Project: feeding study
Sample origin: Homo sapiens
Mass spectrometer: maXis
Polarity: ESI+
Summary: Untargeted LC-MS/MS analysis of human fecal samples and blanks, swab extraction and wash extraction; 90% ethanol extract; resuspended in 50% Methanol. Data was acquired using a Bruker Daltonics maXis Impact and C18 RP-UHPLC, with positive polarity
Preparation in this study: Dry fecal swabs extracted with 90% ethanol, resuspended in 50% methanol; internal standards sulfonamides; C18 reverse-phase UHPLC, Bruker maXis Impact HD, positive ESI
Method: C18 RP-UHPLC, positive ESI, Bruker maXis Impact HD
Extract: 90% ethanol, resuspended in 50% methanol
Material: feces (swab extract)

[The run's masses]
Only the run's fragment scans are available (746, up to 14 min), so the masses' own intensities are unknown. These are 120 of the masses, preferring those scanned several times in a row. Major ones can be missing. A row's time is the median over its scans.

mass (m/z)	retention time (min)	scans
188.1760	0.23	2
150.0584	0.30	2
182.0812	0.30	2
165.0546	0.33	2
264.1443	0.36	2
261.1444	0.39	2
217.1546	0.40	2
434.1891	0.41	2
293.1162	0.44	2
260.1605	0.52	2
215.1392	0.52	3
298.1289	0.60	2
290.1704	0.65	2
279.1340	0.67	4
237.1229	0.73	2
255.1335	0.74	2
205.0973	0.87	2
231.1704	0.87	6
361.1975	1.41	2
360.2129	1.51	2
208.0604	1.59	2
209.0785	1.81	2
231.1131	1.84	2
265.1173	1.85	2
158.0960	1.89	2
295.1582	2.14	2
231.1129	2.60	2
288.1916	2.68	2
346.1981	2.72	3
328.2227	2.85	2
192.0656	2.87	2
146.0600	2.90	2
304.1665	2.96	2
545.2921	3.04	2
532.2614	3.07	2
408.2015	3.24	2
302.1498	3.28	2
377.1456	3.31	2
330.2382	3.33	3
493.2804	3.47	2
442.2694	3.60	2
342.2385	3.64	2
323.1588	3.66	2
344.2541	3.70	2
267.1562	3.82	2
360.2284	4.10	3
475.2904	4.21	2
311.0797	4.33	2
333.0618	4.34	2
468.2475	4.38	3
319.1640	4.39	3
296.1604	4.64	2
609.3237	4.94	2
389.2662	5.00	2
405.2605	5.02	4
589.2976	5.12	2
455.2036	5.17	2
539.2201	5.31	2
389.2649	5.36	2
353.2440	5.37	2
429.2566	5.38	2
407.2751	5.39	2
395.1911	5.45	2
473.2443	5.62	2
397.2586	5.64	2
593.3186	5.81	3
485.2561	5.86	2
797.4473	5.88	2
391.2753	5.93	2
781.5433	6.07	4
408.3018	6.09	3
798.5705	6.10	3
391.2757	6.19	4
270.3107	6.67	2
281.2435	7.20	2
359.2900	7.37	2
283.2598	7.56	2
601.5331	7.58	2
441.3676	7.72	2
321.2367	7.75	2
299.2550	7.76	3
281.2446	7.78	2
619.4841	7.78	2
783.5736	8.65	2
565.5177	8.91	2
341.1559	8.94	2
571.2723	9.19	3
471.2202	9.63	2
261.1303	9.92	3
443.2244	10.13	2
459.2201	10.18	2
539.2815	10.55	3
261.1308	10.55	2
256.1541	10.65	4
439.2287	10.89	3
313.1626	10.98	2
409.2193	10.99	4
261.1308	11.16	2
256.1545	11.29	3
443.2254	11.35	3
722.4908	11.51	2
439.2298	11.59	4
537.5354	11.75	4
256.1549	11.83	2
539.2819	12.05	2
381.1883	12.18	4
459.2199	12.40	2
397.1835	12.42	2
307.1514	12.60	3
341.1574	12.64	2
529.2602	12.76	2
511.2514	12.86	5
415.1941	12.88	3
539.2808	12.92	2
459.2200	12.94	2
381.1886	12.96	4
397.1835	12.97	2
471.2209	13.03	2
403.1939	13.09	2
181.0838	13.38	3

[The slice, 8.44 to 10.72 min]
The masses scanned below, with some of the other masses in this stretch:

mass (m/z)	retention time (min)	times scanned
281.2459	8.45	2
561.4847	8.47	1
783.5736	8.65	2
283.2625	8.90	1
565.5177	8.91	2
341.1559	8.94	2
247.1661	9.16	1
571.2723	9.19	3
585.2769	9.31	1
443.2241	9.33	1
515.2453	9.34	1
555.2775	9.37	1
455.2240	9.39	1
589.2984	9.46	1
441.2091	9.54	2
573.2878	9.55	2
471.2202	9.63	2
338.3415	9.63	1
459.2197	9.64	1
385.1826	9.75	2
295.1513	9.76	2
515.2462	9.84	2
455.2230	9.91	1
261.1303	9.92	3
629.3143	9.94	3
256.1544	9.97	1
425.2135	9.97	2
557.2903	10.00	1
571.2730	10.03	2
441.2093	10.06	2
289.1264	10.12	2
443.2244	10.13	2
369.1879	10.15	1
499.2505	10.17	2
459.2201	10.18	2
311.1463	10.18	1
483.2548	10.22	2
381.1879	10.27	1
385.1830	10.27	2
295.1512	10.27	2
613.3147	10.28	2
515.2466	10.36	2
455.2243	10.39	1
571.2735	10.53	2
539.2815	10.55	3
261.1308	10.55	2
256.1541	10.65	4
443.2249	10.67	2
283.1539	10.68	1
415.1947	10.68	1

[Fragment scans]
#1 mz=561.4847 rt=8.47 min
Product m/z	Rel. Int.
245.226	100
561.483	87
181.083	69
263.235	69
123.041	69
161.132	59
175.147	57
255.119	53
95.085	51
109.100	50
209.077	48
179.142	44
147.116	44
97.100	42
Best ion formula, uncertain: C36H65O4+. This scan alone may not settle the call. Confidence 0.87.
Peak assignments: m/z 561.483 C36H65O4+ (precursor); m/z 263.235 C18H31O+; m/z 245.226 C18H29+; m/z 179.142 C12H19O+; m/z 175.147 C13H19+; m/z 161.132 C12H17+; m/z 147.116 C11H15+; m/z 95.085 C7H11+

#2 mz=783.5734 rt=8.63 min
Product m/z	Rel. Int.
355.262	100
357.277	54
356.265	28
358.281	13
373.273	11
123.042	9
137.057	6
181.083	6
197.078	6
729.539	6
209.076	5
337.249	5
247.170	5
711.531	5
Tentatively CC(CCC(=O)O)C1CCC2C3C(O)CC4CC(OC(=O)CCC(C)C5CCC6C7C(O)CC8CC(O)CCC8(C)C7CC(O)C56C)CCC4(C)C3CCC12C or a related isomer (C48H78O8, [M+H]+). Confidence 0.51.
Ranked candidates for C48H78O8 [M+H]+: CC(CCC(=O)O)C1CCC2C3C(O)CC4CC(OC(=O)CCC(C)C5CCC6C7C(O)CC8CC(O)CCC8(C)C7CC(O)C56C)CCC4(C)C3CCC12C, p=0.24; CC(CCC(=O)OC1CCC2(C)C(C1)CC(O)C1C2CC(O)C2(C)C(C(C)CCC(=O)O)CCC12)C1CCC2C3CCC4CC(O)CCC4(C)C3CC(O)C12C, p=0.12; CC(CCC(=O)OC1CCC2(C)C(C1)CC(O)C1C2CC(O)C2(C)C(C(C)CCC(=O)O)CCC12)C1CCC2C3C(O)CC4CC(O)CCC4(C)C3CCC12C, p=0.07; not listed, p=0.57
Peak assignments: m/z 711.531 C48H71O4+; m/z 373.273 C24H37O3+; m/z 357.277 C24H37O2+; m/z 355.262 C24H35O2+; m/z 247.170 C16H23O2+

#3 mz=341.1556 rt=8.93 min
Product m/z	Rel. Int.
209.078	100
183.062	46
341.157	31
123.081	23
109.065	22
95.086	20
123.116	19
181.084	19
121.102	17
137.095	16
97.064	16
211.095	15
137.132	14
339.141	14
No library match. Formula: undetermined. Small ions: 137.132 C10H17+, 121.102 C9H13+, 95.086 C7H11+.

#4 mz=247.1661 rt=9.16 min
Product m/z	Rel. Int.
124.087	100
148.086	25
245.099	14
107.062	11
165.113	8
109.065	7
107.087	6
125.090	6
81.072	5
Best ion formula, uncertain: C12H19N6+. Confidence 0.74.
Peak assignments: m/z 165.113 C8H13N4+; m/z 148.086 C8H10N3+; m/z 124.087 C6H10N3+

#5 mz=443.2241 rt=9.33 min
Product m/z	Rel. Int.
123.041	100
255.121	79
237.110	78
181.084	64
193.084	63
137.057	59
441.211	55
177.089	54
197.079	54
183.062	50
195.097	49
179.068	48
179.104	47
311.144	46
Best ion formula, uncertain: C20H36NaO9+. This scan alone may not settle the call. Confidence 0.55.
Peak assignments: m/z 255.121 C11H20NaO5+; m/z 237.110 C11H18NaO4+; m/z 197.079 C8H14NaO4+; m/z 183.062 C7H12NaO4+; m/z 181.084 C8H14NaO3+; m/z 179.104 C9H16NaO2+; m/z 179.068 C8H12NaO3+; m/z 177.089 C9H14NaO2+; m/z 137.057 C6H10NaO2+

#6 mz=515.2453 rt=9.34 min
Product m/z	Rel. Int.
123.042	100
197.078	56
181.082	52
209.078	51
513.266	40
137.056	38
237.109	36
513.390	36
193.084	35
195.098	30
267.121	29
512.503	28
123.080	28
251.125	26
Best ion formula, uncertain: C21H35N6O9+. This spectrum alone may not be enough to confirm it. Confidence 0.74.
Peak assignments: m/z 193.084 C7H9N6O+

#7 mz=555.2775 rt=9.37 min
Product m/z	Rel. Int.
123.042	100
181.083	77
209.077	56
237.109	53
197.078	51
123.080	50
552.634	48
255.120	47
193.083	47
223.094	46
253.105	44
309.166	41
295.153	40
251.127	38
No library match. Formula: undetermined.

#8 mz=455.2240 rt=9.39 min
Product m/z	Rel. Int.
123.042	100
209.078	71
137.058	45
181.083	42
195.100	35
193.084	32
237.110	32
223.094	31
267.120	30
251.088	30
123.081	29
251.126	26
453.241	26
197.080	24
Best ion formula, uncertain: C21H36NaO9+. This scan alone may not settle the call. Confidence 0.79.
Peak assignments: m/z 267.120 C12H20NaO5+; m/z 251.088 C11H16NaO5+; m/z 237.110 C11H18NaO4+; m/z 223.094 C10H16NaO4+; m/z 209.078 C9H14NaO4+; m/z 197.080 C10H13O4+; m/z 195.100 C9H16NaO3+; m/z 193.084 C9H14NaO3+; m/z 181.083 C8H14NaO3+; m/z 137.058 C6H10NaO2+

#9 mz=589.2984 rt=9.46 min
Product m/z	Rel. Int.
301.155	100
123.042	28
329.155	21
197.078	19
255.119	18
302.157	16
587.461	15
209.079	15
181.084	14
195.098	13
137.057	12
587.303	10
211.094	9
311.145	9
Best ion formula, uncertain: C33H41N4O6+. This scan alone may not settle the call. Confidence 0.70.
Ranked candidates for C33H40N4O6 [M+H]+: CCC1=C(C)C(=Cc2[nH]c(Cc3[nH]c(C=C4NC(=O)C(CC)=C4C)c(C)c3CCC(=O)O)c(CCC(=O)O)c2C)NC1=O, p=0.16; CCC1=C(C)C(=Cc2[nH]c(Cc3[nH]c(C=C4NC(=O)C(C)=C4CC)c(C)c3CCC(=O)O)c(CCC(=O)O)c2C)NC1=O, p=0.12; CCC1=C(C)C(=O)N=C1Cc1[nH]c(Cc2[nH]c(CC3=NC(=O)C(C)=C3CC)c(C)c2CCC(=O)O)c(CCC(=O)O)c1C, p=0.04; not listed, p=0.68
Peak assignments: m/z 329.155 C23H21O2+; m/z 311.145 C23H19O+; m/z 301.155 C17H21N2O3+; m/z 209.079 C9H11N3O3+•; m/z 197.078 C8H11N3O3+•; m/z 195.098 C6H15N2O5+; m/z 181.084 C8H11N3O2+•

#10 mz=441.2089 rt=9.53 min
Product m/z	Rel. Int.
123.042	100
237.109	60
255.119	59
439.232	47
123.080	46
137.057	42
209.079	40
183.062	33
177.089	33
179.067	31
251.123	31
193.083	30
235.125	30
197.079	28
C20H34NaO9+; most likely C20H34O9 as [M+Na]+. No structure assigned. This scan alone may not settle the call. Confidence 0.81.
Peak assignments: m/z 255.119 C11H20NaO5+; m/z 251.123 C12H20NaO4+; m/z 237.109 C11H18NaO4+; m/z 209.079 C9H14NaO4+; m/z 193.083 C9H14NaO3+; m/z 183.062 C7H12NaO4+; m/z 179.067 C8H12NaO3+; m/z 177.089 C9H14NaO2+; m/z 137.057 C6H10NaO2+

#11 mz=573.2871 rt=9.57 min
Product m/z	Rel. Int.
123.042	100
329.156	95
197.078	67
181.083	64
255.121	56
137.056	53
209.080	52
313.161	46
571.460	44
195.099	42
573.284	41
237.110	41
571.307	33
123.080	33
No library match. Candidate ion formulas, none certain: C26H46NaO12+ 0.11.

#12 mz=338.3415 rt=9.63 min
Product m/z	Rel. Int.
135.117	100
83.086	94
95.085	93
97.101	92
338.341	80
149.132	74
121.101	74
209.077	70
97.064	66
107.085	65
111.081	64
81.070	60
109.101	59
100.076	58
C22H44NO+; most likely C22H43NO as [M+H]+. No structure assigned. Confidence 0.96. Class: Fatty Acyls.
Peak assignments: m/z 338.341 C22H44NO+ (precursor); m/z 149.132 C11H17+; m/z 135.117 C10H15+; m/z 121.101 C9H13+; m/z 111.081 C7H11O+; m/z 109.101 C8H13+; m/z 107.085 C8H11+; m/z 100.076 C5H10NO+; m/z 97.101 C7H13+; m/z 97.064 C6H9O+; m/z 95.085 C7H11+; m/z 83.086 C6H11+; m/z 81.070 C6H9+

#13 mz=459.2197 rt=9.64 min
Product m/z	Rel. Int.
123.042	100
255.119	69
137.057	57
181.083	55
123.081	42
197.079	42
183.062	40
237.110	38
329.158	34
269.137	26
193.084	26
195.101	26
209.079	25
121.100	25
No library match. Candidate ion formulas, none certain: C20H36NaO10+ 0.08.

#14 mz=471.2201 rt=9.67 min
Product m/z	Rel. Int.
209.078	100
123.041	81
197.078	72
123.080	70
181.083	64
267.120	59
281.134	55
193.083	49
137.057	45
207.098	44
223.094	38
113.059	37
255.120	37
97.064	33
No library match. Candidate ion formulas, none certain: C21H36NaO10+ 0.16.

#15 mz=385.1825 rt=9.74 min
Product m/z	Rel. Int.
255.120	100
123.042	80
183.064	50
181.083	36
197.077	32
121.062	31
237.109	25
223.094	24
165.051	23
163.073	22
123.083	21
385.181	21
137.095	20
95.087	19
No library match. Formula: undetermined.

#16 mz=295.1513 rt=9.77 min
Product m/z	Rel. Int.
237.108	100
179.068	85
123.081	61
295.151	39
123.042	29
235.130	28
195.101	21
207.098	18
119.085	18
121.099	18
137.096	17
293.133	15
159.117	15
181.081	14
Best ion formula, uncertain: C14H24NaO5+. May be an in-source fragment. Confidence 0.69.
Peak assignments: m/z 295.151 C14H24NaO5+ (precursor); m/z 237.108 C11H18NaO4+; m/z 235.130 C12H20NaO3+; m/z 207.098 C10H16NaO3+; m/z 195.101 C11H15O3+; m/z 179.068 C8H12NaO3+; m/z 159.117 C12H15+; m/z 137.096 C9H13O+; m/z 119.085 C9H11+

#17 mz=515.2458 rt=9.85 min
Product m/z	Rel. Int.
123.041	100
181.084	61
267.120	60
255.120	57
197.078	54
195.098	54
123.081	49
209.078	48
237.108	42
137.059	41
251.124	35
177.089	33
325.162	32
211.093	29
Best ion formula, uncertain: C21H35N6O9+. This spectrum alone may not be enough to confirm it. Confidence 0.74.
Peak assignments: m/z 177.089 C7H9N6+; m/z 137.059 C8H9O2+

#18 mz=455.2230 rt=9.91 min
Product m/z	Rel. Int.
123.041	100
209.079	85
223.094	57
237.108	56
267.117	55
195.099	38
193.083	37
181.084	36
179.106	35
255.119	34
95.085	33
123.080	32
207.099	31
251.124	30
Best ion formula, uncertain: C21H36NaO9+. This scan alone may not settle the call. Confidence 0.54.
Peak assignments: m/z 255.119 C11H20NaO5+; m/z 251.124 C12H20NaO4+; m/z 237.108 C11H18NaO4+; m/z 223.094 C10H16NaO4+; m/z 207.099 C10H16NaO3+; m/z 195.099 C9H16NaO3+; m/z 193.083 C9H14NaO3+; m/z 181.084 C8H14NaO3+; m/z 179.106 C11H15O2+; m/z 95.085 C7H11+

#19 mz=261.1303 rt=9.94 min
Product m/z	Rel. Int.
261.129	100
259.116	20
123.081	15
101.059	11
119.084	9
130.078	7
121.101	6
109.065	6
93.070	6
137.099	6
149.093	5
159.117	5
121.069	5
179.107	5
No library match. Candidate ion formulas, none certain: C10H22NaO6+ 0.18. Small ions: 159.117 C12H15+, 121.101 C9H13+, 93.070 C7H9+.

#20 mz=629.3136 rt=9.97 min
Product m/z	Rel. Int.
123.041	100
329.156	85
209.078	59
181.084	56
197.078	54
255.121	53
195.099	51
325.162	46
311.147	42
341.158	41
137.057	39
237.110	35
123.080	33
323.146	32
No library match. Candidate ion formulas, none certain: C29H50NaO13+ 0.12.

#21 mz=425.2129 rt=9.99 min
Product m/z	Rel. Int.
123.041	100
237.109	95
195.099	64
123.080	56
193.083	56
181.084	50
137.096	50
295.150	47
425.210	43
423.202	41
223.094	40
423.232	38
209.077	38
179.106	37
C20H34NaO8+; most likely C20H34O8 as [M+Na]+. No structure assigned. This scan alone may not settle the call. Confidence 0.81.
Peak assignments: m/z 425.210 C20H34NaO8+ (precursor); m/z 295.150 C14H24NaO5+; m/z 237.109 C11H18NaO4+; m/z 223.094 C10H16NaO4+; m/z 209.077 C9H14NaO4+; m/z 195.099 C9H16NaO3+; m/z 193.083 C9H14NaO3+; m/z 181.084 C8H14NaO3+; m/z 179.106 C11H15O2+; m/z 137.096 C9H13O+

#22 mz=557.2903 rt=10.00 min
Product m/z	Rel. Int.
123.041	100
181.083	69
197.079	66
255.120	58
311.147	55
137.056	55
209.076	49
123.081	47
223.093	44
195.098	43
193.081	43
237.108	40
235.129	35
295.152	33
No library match. Formula: undetermined.

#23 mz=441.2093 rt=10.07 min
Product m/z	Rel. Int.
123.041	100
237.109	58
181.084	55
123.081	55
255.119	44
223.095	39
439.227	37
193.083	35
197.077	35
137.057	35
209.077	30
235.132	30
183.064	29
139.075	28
C20H34NaO9+; most likely C20H34O9 as [M+Na]+. No structure assigned. This scan alone may not settle the call. Confidence 0.81.
Peak assignments: m/z 255.119 C11H20NaO5+; m/z 237.109 C11H18NaO4+; m/z 209.077 C9H14NaO4+; m/z 197.077 C8H14NaO4+; m/z 193.083 C9H14NaO3+; m/z 183.064 C9H11O4+; m/z 181.084 C8H14NaO3+; m/z 139.075 C8H11O2+; m/z 137.057 C6H10NaO2+

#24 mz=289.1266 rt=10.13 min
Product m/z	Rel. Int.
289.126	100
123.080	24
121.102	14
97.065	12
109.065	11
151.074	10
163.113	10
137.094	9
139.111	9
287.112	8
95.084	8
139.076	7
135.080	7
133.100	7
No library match. Formula: undetermined. Small ions: 139.076 C8H11O2+, 121.102 C9H13+.

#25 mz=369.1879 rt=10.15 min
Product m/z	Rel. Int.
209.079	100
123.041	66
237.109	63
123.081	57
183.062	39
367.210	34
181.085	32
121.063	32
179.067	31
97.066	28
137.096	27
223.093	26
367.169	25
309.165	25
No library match. Candidate ion formulas, none certain: C17H30NaO7+ 0.14. Neutral losses: C2H4O2 to 309.165. Small ions: 97.066 C6H9O+.

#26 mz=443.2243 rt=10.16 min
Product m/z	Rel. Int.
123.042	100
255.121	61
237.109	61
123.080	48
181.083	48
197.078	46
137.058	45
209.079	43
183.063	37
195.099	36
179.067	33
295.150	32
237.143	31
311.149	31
Best ion formula, uncertain: C20H36NaO9+. This scan alone may not settle the call. Confidence 0.72.
Peak assignments: m/z 295.150 C14H24NaO5+; m/z 237.109 C11H18NaO4+; m/z 197.078 C8H14NaO4+; m/z 195.099 C9H16NaO3+; m/z 183.063 C7H12NaO4+; m/z 181.083 C8H14NaO3+; m/z 179.067 C8H12NaO3+; m/z 137.058 C6H10NaO2+

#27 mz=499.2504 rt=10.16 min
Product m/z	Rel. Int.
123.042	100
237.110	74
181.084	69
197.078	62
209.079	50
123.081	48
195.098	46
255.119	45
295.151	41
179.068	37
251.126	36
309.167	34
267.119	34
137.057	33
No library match. Candidate ion formulas, none certain: C23H40NaO10+ 0.12.

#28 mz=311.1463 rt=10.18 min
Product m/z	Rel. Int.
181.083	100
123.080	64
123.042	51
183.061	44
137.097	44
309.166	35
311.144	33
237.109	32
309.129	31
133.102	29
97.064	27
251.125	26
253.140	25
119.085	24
Best ion formula, uncertain: C14H24NaO6+. Confidence 0.54.
Peak assignments: m/z 311.144 C14H24NaO6+ (precursor); m/z 253.140 C12H22NaO4+; m/z 251.125 C12H20NaO4+; m/z 237.109 C11H18NaO4+; m/z 183.061 C7H12NaO4+; m/z 181.083 C8H14NaO3+; m/z 137.097 C9H13O+; m/z 133.102 C10H13+; m/z 119.085 C9H11+; m/z 97.064 C6H9O+

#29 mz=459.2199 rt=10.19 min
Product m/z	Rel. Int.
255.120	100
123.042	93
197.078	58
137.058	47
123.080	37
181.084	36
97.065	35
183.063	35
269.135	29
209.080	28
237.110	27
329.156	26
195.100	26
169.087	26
Probably not a sample metabolite as such: magnesium adduct ion, MgC16H38N3O8Cl+. Confidence 0.57.

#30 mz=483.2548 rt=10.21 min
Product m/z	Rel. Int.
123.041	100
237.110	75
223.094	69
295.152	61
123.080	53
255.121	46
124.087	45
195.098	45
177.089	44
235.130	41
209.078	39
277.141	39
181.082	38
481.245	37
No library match. Formula: undetermined.

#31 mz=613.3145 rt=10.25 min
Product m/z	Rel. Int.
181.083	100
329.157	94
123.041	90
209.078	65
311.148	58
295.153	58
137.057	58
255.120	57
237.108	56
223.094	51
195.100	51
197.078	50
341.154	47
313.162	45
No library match. Formula: undetermined.

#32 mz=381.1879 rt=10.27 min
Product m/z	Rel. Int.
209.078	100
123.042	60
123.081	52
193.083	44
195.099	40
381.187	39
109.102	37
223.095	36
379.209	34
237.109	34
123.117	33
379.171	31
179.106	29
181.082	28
C18H30NaO7+; most likely C18H30O7 as [M+Na]+. No structure assigned. This scan alone may not settle the call. Confidence 0.82.
Peak assignments: m/z 381.187 C18H30NaO7+ (precursor); m/z 237.109 C11H18NaO4+; m/z 209.078 C9H14NaO4+; m/z 195.099 C9H16NaO3+; m/z 193.083 C9H14NaO3+; m/z 181.082 C8H14NaO3+; m/z 179.106 C11H15O2+; m/z 123.117 C9H15+; m/z 109.102 C8H13+

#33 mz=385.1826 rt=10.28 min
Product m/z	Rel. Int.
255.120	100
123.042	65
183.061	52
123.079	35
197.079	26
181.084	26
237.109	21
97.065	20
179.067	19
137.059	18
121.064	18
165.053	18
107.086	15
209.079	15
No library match. Formula: undetermined. Small ions: 107.086 C8H11+.

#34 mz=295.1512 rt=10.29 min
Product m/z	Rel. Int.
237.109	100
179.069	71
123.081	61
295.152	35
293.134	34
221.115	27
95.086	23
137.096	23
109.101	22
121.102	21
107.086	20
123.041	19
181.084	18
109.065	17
Best ion formula, uncertain: C12H19N6O3+. This spectrum alone may not be enough to confirm it. Confidence 0.62.
Ranked candidates for C12H18N6O3 [M+H]+: Puromycin aminonucleoside, CN(C)c1ncnc2c1ncn2C1OC(CO)C(N)C1O, p=0.44; CN(C)c1ncnc2c1ncn2C1OC(CO)C(O)C1N, p=0.03; not listed, p=0.53
Peak assignments: m/z 295.152 C12H19N6O3+ (precursor); m/z 237.109 C9H13N6O2+; m/z 221.115 C9H13N6O+; m/z 181.084 C6H9N6O+; m/z 109.101 C8H13+; m/z 109.065 C7H9O+; m/z 107.086 C8H11+; m/z 95.086 C7H11+

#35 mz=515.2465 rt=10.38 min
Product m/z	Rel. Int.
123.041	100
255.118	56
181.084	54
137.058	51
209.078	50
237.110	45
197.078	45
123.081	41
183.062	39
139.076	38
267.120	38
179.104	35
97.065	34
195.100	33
Best ion formula, uncertain: C21H35N6O9+. This spectrum alone may not be enough to confirm it. Confidence 0.67.
Peak assignments: m/z 237.110 C9H13N6O2+; m/z 209.078 C7H9N6O2+; m/z 181.084 C6H9N6O+; m/z 179.104 C7H11N6+; m/z 139.076 C8H11O2+; m/z 137.058 C6H7N3O+•; m/z 97.065 C6H9O+

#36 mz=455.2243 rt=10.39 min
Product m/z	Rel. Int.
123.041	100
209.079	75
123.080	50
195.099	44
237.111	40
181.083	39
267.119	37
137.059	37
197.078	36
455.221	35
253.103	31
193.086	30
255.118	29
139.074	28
C21H36NaO9+; most likely C21H36O9 as [M+Na]+. No structure assigned. This scan alone may not settle the call. Confidence 0.74.
Peak assignments: m/z 455.221 C21H36NaO9+ (precursor); m/z 267.119 C12H20NaO5+; m/z 253.103 C11H18NaO5+; m/z 209.079 C9H14NaO4+; m/z 197.078 C8H14NaO4+; m/z 195.099 C9H16NaO3+; m/z 193.086 C11H13O3+; m/z 181.083 C8H14NaO3+; m/z 139.074 C6H12NaO2+; m/z 137.059 C8H9O2+

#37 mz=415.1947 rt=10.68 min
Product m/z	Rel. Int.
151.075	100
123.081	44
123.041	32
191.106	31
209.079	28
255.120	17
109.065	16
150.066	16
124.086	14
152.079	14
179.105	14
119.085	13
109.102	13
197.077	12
Best ion formula, uncertain: C19H28N4NaO5+. This spectrum alone may not be enough to confirm it. Confidence 0.56.
Peak assignments: m/z 197.077 C8H14NaO4+; m/z 191.106 C12H15O2+; m/z 151.075 C9H11O2+; m/z 150.066 C7H8N3O+; m/z 119.085 C9H11+; m/z 109.102 C8H13+; m/z 109.065 C7H9O+

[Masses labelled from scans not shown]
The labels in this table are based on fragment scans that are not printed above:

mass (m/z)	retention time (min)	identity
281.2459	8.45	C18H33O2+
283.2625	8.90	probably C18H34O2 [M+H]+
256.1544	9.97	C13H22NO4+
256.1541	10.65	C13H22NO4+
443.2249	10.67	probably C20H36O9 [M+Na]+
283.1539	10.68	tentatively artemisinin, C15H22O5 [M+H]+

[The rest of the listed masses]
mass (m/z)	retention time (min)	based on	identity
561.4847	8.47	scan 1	tentatively C36H65O4+
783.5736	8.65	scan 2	tentatively CC(CCC(=O)O)C1CCC2C3C(O)CC4CC(OC(=O)CCC(C)C5CCC6C7C(O)CC8CC(O)CCC8(C)C7CC(O)C56C)CCC4(C)C3CCC12C or an isomer, C48H78O8 [M+H]+
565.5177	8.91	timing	probably [2M+H]+ of the molecule that gives 283.2625 (C18H34O2)
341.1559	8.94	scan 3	not assigned
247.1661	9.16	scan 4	tentatively C12H19N6+
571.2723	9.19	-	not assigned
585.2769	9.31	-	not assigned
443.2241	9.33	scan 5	tentatively C20H36NaO9+
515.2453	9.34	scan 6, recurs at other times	tentatively C21H35N6O9+ (perhaps background, or a peak's tail)
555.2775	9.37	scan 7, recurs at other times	not assigned (perhaps background, or a peak's tail)
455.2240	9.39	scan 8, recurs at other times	tentatively C21H36NaO9+ (perhaps background, or a peak's tail)
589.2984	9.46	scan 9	tentatively C33H41N4O6+
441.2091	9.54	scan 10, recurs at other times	probably C20H34O9 [M+Na]+ (perhaps background, or a peak's tail)
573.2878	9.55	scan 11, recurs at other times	not assigned (perhaps background, or a peak's tail)
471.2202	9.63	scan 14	not assigned
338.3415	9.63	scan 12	probably C22H43NO [M+H]+
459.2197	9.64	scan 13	not assigned
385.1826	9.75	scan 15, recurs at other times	not assigned (perhaps background, or a peak's tail)
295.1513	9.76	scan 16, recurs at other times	tentatively C14H24NaO5+ (perhaps background, or a peak's tail)
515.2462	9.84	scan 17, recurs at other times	tentatively C21H35N6O9+ (perhaps background, or a peak's tail)
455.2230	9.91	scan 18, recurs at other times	tentatively C21H36NaO9+ (perhaps background, or a peak's tail)
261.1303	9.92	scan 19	not assigned
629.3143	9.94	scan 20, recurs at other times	not assigned (perhaps background, or a peak's tail)
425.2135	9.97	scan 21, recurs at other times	probably C20H34O8 [M+Na]+ (perhaps background, or a peak's tail)
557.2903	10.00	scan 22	not assigned
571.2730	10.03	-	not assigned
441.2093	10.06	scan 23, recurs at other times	probably C20H34O9 [M+Na]+ (perhaps background, or a peak's tail)
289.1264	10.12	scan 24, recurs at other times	not assigned (perhaps background, or a peak's tail)
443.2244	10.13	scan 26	tentatively C20H36NaO9+
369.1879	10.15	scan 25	not assigned
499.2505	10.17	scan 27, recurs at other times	not assigned (perhaps background, or a peak's tail)
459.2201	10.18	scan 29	probably a magnesium adduct ion
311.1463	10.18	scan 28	tentatively C14H24NaO6+
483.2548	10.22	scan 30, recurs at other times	not assigned (perhaps background, or a peak's tail)
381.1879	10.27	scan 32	probably C18H30O7 [M+Na]+
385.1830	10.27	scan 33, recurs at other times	not assigned (perhaps background, or a peak's tail)
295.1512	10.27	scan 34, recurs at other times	tentatively C12H19N6O3+ (perhaps background, or a peak's tail)
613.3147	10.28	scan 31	not assigned
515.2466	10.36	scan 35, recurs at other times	tentatively C21H35N6O9+ (perhaps background, or a peak's tail)
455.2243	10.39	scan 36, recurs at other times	probably C21H36O9 [M+Na]+ (perhaps background, or a peak's tail)
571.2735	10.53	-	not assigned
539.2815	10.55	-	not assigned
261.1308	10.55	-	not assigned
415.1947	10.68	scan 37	tentatively C19H28N4NaO5+

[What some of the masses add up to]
- At 8.90 min, 2 masses probably come from one molecule, C18H34O2: 283.2625 [M+H]+ and 565.5177 [2M+H]+.